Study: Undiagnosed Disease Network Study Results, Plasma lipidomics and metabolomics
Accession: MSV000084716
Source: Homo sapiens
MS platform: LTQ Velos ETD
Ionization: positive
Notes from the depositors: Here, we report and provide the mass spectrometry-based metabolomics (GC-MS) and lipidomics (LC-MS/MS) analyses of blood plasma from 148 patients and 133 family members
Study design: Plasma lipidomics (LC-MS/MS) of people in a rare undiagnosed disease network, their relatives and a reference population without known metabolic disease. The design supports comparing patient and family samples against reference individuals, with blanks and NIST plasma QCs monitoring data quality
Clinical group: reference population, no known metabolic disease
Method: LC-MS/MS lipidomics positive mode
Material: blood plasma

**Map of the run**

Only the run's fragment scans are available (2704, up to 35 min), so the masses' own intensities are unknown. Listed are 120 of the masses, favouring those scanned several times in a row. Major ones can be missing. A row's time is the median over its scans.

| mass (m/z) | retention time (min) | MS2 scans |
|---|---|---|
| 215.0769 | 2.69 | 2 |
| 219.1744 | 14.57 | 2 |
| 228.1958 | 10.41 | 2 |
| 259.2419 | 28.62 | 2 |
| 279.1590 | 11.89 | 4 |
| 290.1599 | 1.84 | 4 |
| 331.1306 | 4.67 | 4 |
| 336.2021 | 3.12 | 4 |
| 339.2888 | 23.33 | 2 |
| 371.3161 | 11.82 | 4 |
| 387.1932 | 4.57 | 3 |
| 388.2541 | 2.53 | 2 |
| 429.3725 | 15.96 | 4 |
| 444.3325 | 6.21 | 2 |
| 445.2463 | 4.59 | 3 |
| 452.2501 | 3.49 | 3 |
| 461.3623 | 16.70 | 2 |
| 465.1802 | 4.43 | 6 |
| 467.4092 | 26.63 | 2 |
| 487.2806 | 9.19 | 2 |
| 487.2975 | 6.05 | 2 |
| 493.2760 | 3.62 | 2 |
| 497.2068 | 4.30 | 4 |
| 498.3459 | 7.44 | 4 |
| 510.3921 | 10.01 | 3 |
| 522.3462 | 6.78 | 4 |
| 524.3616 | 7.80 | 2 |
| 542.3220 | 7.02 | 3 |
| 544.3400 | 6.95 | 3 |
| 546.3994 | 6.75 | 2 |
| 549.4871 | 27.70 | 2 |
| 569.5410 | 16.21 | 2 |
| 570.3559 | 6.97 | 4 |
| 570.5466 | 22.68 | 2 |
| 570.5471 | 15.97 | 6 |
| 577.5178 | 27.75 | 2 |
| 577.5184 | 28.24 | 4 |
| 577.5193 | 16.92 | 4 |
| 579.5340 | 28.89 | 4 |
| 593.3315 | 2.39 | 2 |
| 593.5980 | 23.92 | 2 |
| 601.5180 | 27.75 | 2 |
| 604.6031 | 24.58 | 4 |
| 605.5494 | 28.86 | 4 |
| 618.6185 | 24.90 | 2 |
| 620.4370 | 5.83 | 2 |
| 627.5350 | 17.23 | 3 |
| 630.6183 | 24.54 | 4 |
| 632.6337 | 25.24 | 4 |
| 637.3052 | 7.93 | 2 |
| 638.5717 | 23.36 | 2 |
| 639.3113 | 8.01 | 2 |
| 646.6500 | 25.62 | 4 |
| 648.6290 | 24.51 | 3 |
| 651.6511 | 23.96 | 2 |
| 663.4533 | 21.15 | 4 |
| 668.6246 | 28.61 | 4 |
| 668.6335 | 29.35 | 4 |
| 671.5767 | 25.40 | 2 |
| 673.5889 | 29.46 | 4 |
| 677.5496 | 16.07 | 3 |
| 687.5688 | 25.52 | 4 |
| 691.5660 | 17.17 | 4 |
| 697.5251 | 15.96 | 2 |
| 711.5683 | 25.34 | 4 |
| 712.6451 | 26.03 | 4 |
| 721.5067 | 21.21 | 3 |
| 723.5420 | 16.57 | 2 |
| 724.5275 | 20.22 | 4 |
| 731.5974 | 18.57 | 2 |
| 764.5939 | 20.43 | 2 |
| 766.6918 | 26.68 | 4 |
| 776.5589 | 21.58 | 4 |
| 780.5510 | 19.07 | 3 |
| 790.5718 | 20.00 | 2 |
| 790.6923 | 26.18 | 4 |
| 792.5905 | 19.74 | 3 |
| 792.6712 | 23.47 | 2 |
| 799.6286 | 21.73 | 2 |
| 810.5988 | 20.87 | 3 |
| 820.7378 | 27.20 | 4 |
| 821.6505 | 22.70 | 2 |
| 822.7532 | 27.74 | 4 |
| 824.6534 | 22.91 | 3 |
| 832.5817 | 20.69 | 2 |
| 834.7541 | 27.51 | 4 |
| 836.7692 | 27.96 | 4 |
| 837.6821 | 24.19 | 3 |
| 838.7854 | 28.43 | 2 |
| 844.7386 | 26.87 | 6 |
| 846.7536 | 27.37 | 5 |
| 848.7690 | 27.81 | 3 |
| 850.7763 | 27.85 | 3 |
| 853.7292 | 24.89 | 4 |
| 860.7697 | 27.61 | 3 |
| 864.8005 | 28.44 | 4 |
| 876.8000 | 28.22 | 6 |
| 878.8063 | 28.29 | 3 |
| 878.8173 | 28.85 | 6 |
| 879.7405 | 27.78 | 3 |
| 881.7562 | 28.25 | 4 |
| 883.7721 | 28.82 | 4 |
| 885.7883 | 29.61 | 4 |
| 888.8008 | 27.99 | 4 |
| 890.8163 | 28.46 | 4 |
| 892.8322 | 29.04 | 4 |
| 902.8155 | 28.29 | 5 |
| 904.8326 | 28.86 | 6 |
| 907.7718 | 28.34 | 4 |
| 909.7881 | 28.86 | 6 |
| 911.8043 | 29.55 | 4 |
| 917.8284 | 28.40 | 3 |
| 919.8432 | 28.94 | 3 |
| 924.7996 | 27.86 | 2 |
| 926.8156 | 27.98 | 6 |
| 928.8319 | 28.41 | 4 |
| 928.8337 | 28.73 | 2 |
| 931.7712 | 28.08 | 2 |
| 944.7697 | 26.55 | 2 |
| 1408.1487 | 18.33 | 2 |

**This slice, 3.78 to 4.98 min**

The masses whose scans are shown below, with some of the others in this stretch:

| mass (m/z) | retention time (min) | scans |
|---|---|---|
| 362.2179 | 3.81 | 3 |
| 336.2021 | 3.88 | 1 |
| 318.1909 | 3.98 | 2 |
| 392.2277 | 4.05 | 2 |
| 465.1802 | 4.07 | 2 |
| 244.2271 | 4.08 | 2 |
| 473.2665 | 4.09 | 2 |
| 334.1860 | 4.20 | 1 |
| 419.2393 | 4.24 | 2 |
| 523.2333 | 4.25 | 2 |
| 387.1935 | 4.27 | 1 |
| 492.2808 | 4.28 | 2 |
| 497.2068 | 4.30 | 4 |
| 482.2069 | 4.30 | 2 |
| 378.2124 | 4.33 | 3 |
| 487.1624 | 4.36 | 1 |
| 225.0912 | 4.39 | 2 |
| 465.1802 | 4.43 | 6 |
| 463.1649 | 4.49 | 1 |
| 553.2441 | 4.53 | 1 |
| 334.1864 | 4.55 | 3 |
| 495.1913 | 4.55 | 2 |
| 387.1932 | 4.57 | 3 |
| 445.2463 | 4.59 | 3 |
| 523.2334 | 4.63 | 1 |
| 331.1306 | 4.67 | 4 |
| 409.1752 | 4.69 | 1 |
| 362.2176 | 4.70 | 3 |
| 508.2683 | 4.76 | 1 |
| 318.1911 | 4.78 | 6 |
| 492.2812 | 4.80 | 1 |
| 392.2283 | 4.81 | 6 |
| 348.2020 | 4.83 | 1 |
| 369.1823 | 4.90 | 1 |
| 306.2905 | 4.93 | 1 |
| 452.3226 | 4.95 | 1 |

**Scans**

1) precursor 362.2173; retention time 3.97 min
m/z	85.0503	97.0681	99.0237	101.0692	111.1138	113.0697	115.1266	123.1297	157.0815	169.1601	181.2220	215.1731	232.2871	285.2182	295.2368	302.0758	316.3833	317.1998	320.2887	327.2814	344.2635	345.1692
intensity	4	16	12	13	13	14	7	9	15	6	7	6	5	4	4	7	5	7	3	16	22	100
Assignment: Ion formula C17H32NO7+; adduct and structure open. This scan alone may not settle the call. Much of the strong signal is not assigned to this ion.

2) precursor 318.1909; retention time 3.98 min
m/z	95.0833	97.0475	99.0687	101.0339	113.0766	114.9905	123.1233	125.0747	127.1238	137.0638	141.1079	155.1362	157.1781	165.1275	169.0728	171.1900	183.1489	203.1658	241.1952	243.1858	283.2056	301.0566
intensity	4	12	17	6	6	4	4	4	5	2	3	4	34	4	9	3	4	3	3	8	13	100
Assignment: Ion formula C15H28NO6+; adduct and structure open. This scan alone may not settle the call. Much of the strong signal is not assigned to this ion.

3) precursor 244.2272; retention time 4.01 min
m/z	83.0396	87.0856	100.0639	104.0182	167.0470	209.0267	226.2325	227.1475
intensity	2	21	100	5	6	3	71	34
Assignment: Best ion formula, uncertain: C14H30NO2+. Much of the strong signal is not assigned to this ion.

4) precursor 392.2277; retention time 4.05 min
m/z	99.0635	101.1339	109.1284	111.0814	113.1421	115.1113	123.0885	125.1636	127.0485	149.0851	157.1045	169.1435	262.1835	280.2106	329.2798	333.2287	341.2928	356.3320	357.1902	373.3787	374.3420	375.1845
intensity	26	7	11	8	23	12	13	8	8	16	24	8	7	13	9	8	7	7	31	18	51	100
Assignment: Neutral losses: H2O + NH3 to 357.1902. Best ion formula, uncertain: C18H34NO8+. This scan alone may not settle the call. Much of the strong signal is not assigned to this ion.

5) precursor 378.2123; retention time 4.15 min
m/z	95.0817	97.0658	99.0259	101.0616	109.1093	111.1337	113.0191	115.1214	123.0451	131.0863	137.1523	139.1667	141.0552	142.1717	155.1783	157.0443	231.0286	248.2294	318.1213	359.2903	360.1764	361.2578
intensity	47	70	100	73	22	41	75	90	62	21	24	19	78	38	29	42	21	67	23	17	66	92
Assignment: Best ion formula, uncertain: C17H32NO8+. Much of the strong signal is not assigned to this ion.

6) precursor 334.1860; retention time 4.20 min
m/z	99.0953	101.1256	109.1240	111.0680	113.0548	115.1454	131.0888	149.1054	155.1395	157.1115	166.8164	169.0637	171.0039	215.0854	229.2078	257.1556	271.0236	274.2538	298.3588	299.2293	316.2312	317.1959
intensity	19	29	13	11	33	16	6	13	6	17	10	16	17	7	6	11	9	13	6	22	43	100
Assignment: Ion formula C15H28NO7+; adduct and structure open. This scan alone may not settle the call. Much of the strong signal is not assigned to this ion.

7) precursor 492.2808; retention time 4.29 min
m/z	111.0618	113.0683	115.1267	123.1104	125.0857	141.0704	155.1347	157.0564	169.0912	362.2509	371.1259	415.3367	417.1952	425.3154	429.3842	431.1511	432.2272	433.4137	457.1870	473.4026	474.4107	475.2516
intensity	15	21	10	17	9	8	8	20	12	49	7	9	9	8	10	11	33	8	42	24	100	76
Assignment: Ion formula C23H42NO10+; adduct and structure open. This scan alone may not settle the call. Much of the strong signal is not assigned to this ion.

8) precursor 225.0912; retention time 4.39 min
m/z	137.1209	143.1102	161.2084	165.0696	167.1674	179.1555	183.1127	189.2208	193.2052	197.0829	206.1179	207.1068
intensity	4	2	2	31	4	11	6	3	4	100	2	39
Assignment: Neutral losses: C2H4O2 to 165.0696. Ion formula C15H13O2+; adduct and structure open. This scan alone may not settle the call. Much of the strong signal is not assigned to this ion.

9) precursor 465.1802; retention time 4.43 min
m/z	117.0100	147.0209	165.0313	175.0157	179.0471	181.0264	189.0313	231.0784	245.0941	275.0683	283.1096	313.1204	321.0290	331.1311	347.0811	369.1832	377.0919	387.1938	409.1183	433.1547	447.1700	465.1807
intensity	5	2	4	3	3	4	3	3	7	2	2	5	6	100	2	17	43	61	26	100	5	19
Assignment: Neutral losses: CH4O to 433.1547, C4H8 to 409.1183. Candidate ion formulas, none certain: C20H35O8P2+ 0.66. Top candidate: [M+H]+ of C20H34O8P2. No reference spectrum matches.

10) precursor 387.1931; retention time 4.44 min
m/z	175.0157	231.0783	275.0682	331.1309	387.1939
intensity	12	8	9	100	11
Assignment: Neutral losses: C4H8 to 331.1309. Candidate ion formulas, none certain: C19H32O6P+ 0.56; C24H28NaO3+ 0.09. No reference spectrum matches.

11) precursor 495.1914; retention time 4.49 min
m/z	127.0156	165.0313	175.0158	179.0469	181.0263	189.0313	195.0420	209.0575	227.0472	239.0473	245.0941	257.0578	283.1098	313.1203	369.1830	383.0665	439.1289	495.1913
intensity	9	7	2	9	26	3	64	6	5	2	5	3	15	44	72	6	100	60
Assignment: Neutral losses: C4H8 to 439.1289. Candidate ion formulas, none certain: C21H37O9P2+ 0.78. Top candidate: [M+H]+ of C21H36O9P2. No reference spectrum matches.

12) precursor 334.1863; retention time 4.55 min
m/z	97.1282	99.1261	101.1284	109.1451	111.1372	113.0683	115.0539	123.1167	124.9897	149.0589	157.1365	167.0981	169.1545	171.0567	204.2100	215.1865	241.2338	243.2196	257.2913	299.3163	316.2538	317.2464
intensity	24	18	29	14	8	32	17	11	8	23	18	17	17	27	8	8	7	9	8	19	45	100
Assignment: Ion formula C15H28NO7+; adduct and structure open. This scan alone may not settle the call. Much of the strong signal is not assigned to this ion.

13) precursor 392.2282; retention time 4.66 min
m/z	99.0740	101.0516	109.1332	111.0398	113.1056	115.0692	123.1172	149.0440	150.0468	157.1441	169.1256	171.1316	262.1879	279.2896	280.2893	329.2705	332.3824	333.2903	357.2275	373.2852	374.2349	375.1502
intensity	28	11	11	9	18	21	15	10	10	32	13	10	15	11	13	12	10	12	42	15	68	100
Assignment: Best ion formula, uncertain: C18H34NO8+. This scan alone may not settle the call. Much of the strong signal is not assigned to this ion.

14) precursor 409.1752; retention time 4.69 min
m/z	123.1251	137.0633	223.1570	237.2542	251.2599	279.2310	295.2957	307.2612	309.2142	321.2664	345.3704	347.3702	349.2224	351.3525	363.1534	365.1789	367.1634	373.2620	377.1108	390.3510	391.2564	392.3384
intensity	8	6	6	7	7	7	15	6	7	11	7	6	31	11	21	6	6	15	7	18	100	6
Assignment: Best ion formula, uncertain: C23H25N2O5+. This scan alone may not settle the call. Much of the strong signal is not assigned to this ion.

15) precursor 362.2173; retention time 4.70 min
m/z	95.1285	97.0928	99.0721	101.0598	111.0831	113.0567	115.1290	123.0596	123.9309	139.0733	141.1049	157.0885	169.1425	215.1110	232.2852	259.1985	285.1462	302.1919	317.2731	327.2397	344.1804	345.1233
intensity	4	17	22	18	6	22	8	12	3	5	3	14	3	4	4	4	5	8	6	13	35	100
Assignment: Ion formula C17H32NO7+; adduct and structure open. This scan alone may not settle the call. Much of the strong signal is not assigned to this ion.

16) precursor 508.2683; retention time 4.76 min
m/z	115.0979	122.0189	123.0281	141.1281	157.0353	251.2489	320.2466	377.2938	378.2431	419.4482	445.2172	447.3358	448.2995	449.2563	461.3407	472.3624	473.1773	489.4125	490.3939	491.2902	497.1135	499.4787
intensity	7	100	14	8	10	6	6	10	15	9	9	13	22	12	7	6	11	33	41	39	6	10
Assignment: By mass alone: 141.1281 C9H17O+, 115.0979 C4H11N4+. No formula scored well. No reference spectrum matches.

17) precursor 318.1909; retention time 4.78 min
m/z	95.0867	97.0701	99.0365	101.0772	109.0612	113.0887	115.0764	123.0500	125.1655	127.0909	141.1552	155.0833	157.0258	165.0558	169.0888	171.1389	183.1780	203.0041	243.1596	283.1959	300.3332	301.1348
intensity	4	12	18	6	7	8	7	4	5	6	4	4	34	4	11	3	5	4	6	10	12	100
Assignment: Ion formula C15H28NO6+; adduct and structure open. This scan alone may not settle the call. Much of the strong signal is not assigned to this ion.

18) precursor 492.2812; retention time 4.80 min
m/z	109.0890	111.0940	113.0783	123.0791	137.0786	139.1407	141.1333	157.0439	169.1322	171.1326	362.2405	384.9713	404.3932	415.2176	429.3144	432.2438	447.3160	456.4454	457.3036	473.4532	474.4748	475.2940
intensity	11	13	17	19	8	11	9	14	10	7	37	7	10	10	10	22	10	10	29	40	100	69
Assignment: Best ion formula, uncertain: C23H42NO10+. This scan alone may not settle the call. Much of the strong signal is not assigned to this ion.

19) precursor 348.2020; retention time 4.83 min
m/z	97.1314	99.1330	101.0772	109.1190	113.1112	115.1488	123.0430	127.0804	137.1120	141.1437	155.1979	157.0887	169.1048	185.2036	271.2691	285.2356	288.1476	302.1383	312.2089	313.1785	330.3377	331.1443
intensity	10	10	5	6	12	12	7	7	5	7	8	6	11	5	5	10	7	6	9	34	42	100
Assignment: Best ion formula, uncertain: C16H30NO7+. This scan alone may not settle the call. Much of the strong signal is not assigned to this ion.

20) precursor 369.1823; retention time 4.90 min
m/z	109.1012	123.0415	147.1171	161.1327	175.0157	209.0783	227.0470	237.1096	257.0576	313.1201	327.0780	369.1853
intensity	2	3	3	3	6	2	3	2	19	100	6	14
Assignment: Neutral losses: C4H8 to 313.1201. Best ion formula, uncertain: C21H25N2O4+. This scan alone may not settle the call.

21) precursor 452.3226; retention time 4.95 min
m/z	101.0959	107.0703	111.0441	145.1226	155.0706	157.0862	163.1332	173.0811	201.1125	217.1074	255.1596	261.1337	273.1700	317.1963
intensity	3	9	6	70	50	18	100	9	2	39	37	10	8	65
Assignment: [M+NH4]+ of C22H42O8, probably Bis[2-(2-butoxyethoxy)ethyl] hexandioate, CCCCOCCOCCOC(=O)CCCCC(=O)OCCOCCOCCCC. (p = 0.72).
Chance of each structure for C22H42O8 [M+NH4]+:
- Bis[2-(2-butoxyethoxy)ethyl] hexandioate, CCCCOCCOCCOC(=O)CCCCC(=O)OCCOCCOCCCC: 0.72
- bis[2-[2-(2-methylpropoxy)ethoxy]ethyl] hexanedioate, CC(C)COCCOCCOC(=O)CCCCC(=O)OCCOCCOCC(C)C: 0.07
- bis[2-(2-butoxyethoxy)ethyl] 3-methylpentanedioate, CCCCOCCOCCOC(=O)CC(C)CC(=O)OCCOCCOCCCC: 0.03
- other: 0.18

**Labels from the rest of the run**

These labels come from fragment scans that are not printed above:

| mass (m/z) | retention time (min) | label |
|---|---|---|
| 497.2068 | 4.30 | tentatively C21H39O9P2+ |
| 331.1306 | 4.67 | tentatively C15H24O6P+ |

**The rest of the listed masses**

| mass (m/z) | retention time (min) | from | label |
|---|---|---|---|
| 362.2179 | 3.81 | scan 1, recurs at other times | probably C17H32NO7+ (the spectrum may be mixed) (perhaps background, or a peak's tail) |
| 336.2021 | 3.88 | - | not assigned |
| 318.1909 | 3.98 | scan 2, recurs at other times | probably C15H28NO6+ (the spectrum may be mixed) (perhaps background, or a peak's tail) |
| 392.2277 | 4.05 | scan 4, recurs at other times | tentatively C18H34NO8+ (the spectrum may be mixed) (perhaps background, or a peak's tail) |
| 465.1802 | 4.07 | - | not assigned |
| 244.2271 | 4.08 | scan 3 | tentatively C14H30NO2+ (the spectrum may be mixed) |
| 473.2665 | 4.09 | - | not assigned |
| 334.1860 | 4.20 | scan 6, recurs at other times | probably C15H28NO7+ (the spectrum may be mixed) (perhaps background, or a peak's tail) |
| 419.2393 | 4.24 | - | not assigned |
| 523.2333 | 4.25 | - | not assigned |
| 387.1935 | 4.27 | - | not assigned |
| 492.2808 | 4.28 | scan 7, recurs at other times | probably C23H42NO10+ (the spectrum may be mixed) (perhaps background, or a peak's tail) |
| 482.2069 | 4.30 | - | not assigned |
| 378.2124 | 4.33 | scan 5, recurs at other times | tentatively C17H32NO8+ (the spectrum may be mixed) (perhaps background, or a peak's tail) |
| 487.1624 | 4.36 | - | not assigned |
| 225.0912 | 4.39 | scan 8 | probably C15H13O2+ (the spectrum may be mixed) |
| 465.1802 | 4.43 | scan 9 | not assigned |
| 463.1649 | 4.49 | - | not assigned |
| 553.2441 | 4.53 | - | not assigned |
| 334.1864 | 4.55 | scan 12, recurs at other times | probably C15H28NO7+ (the spectrum may be mixed) (perhaps background, or a peak's tail) |
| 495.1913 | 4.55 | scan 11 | not assigned |
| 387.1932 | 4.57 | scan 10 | not assigned |
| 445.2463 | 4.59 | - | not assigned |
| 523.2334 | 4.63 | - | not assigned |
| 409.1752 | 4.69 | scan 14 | tentatively C23H25N2O5+ (the spectrum may be mixed) |
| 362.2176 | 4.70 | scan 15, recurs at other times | probably C17H32NO7+ (the spectrum may be mixed) (perhaps background, or a peak's tail) |
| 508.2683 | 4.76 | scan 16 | not assigned |
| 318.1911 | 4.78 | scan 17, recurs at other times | probably C15H28NO6+ (the spectrum may be mixed) (perhaps background, or a peak's tail) |
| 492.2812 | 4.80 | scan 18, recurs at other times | tentatively C23H42NO10+ (the spectrum may be mixed) (perhaps background, or a peak's tail) |
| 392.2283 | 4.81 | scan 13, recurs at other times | tentatively C18H34NO8+ (the spectrum may be mixed) (perhaps background, or a peak's tail) |
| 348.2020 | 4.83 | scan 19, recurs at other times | tentatively C16H30NO7+ (the spectrum may be mixed) (perhaps background, or a peak's tail) |
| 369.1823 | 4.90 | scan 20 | tentatively C21H25N2O4+ |
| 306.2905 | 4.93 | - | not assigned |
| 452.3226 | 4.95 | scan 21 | likely Bis[2-(2-butoxyethoxy)ethyl] hexandioate, C22H42O8 [M+NH4]+, usually a lab contaminant |